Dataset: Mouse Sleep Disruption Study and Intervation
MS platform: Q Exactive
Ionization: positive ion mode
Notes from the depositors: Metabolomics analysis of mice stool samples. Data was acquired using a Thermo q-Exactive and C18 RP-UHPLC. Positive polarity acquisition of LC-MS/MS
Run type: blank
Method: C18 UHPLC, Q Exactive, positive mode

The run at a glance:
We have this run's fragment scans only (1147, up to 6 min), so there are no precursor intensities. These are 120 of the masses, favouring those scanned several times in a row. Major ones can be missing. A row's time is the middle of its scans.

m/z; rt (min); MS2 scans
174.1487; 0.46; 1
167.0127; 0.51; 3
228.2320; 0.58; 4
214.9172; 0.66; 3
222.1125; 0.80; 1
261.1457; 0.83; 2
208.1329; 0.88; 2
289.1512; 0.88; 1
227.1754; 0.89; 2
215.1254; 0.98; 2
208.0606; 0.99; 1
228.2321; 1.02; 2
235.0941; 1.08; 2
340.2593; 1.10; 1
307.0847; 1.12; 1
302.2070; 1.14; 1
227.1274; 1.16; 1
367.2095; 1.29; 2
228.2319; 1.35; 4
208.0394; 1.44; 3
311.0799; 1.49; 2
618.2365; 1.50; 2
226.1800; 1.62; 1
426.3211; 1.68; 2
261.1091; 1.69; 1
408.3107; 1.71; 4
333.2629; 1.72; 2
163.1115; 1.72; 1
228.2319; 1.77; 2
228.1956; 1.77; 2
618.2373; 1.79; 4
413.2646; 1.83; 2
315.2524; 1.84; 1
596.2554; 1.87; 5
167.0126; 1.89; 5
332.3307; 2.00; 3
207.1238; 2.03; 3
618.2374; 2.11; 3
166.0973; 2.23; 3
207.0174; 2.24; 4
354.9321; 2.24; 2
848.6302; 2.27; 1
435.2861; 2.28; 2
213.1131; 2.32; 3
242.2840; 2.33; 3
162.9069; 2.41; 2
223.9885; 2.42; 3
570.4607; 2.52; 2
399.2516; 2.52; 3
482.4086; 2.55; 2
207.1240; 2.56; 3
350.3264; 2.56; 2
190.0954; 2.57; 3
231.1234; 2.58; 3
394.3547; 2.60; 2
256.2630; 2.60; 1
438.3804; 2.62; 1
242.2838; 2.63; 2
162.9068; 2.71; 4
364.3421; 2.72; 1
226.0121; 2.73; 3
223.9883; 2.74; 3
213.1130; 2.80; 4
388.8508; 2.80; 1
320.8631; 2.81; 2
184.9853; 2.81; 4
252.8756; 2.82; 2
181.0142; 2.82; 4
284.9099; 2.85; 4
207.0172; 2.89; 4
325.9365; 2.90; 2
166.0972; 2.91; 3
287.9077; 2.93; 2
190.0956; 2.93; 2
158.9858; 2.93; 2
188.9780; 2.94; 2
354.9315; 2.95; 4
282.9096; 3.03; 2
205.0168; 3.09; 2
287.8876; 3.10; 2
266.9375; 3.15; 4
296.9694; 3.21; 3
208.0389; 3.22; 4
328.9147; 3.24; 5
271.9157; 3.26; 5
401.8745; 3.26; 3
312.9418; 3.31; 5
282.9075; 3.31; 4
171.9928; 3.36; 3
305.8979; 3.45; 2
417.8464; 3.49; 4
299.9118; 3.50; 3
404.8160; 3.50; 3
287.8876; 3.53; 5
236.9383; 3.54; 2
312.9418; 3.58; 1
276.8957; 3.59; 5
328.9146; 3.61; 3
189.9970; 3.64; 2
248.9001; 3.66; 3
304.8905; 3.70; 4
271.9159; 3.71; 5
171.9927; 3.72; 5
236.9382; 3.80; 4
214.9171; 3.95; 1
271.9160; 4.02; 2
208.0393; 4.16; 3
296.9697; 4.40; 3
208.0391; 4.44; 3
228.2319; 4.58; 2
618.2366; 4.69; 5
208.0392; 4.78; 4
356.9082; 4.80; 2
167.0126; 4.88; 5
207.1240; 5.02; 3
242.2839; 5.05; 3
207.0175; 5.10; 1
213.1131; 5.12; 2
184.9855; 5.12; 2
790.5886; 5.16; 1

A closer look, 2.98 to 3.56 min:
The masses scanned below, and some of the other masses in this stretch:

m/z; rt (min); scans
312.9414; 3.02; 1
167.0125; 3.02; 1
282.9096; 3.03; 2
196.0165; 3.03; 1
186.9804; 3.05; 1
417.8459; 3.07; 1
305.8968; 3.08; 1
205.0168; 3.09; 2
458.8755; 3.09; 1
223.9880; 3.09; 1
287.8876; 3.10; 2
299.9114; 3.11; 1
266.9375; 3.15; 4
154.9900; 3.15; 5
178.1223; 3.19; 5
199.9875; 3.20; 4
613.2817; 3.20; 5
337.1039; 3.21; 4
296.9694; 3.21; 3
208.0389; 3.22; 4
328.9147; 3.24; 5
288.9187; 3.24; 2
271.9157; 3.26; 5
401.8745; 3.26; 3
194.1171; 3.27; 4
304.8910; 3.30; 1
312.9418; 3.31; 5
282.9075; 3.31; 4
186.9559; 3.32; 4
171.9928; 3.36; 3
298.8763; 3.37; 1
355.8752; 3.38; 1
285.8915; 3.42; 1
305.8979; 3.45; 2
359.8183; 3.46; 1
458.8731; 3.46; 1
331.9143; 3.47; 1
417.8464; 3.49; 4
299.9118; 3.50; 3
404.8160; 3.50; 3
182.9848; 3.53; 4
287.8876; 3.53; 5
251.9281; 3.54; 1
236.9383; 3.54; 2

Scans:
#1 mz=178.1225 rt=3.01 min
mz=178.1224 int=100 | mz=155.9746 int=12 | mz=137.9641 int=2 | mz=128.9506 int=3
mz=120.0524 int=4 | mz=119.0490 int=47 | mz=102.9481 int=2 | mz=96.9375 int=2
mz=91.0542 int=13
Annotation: Composition C11H16NO+; not identified further. A better scan would help confirm this.
Peak assignments:
  91.0542 C7H7+ loss of C4H9NO
  119.0490 C8H7O+ loss of C3H9N
  178.1224 C11H16NO+ precursor

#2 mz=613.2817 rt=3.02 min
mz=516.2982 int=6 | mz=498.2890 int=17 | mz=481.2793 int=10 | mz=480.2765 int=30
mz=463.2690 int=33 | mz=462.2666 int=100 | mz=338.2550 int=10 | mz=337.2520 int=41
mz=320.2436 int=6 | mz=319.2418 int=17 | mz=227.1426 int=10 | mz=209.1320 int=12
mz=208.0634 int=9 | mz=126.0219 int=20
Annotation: Composition C26H49N2O10S2+; not identified further.

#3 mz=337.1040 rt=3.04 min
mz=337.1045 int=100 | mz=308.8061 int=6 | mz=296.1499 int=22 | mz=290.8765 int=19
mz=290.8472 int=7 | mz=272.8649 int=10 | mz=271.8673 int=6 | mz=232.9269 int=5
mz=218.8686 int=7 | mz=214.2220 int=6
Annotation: Composition C18H18NaO5+; not identified further. This ion alone may not settle the call.

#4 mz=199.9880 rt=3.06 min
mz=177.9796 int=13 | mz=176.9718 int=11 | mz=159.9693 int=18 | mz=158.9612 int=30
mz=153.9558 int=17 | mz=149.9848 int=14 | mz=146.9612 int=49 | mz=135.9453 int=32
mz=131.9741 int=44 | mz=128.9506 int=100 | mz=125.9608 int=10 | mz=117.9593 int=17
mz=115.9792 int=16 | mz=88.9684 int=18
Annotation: Likely inorganic or metal-containing ion.

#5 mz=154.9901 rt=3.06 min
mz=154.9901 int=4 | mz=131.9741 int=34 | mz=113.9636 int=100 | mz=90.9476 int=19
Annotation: Likely inorganic or metal-containing ion.

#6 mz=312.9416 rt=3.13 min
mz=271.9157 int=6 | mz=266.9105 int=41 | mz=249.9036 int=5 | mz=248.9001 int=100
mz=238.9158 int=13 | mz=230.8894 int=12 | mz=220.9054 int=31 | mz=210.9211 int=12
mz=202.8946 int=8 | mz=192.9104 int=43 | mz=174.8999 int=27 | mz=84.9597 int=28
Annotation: Likely inorganic or metal-containing ion.

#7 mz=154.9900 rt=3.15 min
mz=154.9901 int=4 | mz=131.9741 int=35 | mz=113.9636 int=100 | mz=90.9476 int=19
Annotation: Likely inorganic or metal-containing ion.

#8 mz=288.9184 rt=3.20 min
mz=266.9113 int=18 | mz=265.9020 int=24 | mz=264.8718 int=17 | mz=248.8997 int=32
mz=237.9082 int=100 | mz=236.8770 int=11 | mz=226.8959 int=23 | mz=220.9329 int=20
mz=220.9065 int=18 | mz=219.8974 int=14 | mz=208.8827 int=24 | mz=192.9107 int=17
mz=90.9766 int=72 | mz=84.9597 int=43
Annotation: Likely inorganic or metal-containing ion.

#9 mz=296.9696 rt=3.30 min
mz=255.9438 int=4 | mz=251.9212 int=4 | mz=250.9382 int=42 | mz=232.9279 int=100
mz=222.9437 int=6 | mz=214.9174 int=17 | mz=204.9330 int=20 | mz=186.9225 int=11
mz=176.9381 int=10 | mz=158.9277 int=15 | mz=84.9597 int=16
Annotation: Likely inorganic or metal-containing ion.

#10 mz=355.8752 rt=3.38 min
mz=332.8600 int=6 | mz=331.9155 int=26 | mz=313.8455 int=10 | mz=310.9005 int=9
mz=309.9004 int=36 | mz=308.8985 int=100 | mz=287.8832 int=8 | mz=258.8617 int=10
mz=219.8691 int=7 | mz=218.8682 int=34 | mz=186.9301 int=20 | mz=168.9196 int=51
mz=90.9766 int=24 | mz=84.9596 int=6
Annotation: Likely inorganic or metal-containing ion.

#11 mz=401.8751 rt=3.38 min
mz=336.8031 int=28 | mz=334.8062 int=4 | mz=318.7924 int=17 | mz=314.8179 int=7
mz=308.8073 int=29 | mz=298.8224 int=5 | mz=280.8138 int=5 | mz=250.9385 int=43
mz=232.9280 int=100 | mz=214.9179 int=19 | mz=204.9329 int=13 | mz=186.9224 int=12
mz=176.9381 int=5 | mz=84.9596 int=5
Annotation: Likely inorganic or metal-containing ion.

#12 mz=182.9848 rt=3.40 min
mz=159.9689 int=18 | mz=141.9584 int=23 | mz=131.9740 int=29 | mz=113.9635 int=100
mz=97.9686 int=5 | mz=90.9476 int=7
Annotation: Likely inorganic or metal-containing ion.

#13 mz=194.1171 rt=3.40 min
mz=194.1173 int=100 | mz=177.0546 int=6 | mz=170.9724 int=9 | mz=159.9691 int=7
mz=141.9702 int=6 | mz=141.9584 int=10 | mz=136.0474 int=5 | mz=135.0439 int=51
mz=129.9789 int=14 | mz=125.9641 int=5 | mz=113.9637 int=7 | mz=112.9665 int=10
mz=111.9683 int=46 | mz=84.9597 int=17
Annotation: Composition C11H16NO2+; not identified further. A better scan would help confirm this.

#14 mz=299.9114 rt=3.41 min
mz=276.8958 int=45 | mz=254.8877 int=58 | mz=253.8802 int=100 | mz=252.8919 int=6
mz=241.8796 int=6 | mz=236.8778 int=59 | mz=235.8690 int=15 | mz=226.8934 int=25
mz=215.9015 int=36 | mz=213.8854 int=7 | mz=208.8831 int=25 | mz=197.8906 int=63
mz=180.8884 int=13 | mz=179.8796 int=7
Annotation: Likely inorganic or metal-containing ion.

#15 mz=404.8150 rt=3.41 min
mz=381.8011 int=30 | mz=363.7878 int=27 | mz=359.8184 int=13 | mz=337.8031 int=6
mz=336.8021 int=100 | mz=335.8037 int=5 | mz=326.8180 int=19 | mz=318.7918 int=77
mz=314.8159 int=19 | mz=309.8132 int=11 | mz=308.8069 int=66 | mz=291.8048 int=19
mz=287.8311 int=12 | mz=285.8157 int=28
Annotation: Likely inorganic or metal-containing ion.

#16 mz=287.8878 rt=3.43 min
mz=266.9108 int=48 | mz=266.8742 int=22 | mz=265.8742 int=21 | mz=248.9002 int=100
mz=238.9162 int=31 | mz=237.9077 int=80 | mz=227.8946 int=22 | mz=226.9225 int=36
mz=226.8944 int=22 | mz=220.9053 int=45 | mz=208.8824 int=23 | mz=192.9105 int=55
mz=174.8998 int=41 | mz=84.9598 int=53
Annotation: Likely inorganic or metal-containing ion.

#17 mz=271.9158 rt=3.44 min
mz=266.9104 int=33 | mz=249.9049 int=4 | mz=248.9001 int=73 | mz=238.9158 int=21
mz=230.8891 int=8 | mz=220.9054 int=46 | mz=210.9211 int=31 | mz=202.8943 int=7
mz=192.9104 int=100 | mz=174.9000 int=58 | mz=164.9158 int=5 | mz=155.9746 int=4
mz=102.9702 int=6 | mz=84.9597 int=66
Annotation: Likely inorganic or metal-containing ion.

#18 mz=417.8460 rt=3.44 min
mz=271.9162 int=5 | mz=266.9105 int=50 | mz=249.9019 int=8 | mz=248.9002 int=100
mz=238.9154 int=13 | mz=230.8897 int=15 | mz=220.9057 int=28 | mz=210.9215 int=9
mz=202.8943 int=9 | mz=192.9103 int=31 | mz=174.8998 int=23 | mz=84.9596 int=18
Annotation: Likely inorganic or metal-containing ion.

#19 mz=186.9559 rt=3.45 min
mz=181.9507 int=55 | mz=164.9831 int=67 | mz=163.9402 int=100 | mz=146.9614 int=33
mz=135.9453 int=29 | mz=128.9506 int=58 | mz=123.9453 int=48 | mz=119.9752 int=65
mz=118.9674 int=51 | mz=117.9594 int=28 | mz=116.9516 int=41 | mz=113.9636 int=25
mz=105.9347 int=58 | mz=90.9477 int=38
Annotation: Likely inorganic or metal-containing ion.

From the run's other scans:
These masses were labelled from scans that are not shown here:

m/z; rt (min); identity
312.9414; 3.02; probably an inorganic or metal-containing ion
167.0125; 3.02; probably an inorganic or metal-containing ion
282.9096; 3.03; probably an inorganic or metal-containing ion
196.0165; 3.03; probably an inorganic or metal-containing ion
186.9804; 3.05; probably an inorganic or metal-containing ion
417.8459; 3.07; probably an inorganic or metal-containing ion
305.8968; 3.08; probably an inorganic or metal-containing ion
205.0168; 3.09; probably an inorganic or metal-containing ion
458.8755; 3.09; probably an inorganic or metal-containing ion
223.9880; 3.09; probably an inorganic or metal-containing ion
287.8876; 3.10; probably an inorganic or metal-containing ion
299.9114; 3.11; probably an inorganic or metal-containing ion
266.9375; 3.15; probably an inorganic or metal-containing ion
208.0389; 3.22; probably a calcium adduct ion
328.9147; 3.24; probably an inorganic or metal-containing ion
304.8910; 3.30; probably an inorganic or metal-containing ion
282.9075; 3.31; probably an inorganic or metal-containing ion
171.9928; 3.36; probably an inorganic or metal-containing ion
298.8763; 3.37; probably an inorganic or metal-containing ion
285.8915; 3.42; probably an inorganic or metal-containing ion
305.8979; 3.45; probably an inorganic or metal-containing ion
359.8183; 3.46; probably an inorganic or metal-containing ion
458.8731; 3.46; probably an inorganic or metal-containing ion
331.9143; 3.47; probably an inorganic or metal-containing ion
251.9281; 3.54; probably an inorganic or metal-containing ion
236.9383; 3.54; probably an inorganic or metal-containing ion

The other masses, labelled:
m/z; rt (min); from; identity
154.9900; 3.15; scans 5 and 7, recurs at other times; probably an inorganic or metal-containing ion (perhaps background, or a peak's tail)
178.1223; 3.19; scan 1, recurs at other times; probably C11H16NO+ (perhaps background, or a peak's tail)
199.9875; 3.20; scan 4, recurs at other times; probably an inorganic or metal-containing ion (perhaps background, or a peak's tail)
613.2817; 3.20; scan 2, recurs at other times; probably C26H49N2O10S2+ (perhaps background, or a peak's tail)
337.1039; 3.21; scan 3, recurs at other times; probably C18H18NaO5+ (perhaps background, or a peak's tail)
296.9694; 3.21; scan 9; probably an inorganic or metal-containing ion
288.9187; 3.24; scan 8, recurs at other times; probably an inorganic or metal-containing ion (perhaps background, or a peak's tail)
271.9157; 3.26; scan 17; probably an inorganic or metal-containing ion
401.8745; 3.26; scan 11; probably an inorganic or metal-containing ion
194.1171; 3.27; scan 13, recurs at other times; probably C11H16NO2+ (perhaps background, or a peak's tail)
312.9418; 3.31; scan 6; probably an inorganic or metal-containing ion
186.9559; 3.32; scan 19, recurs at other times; probably an inorganic or metal-containing ion (perhaps background, or a peak's tail)
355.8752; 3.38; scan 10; probably an inorganic or metal-containing ion
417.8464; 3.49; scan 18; probably an inorganic or metal-containing ion
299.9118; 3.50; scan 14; probably an inorganic or metal-containing ion
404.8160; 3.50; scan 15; probably an inorganic or metal-containing ion
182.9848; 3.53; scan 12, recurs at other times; probably an inorganic or metal-containing ion (perhaps background, or a peak's tail)
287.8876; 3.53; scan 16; probably an inorganic or metal-containing ion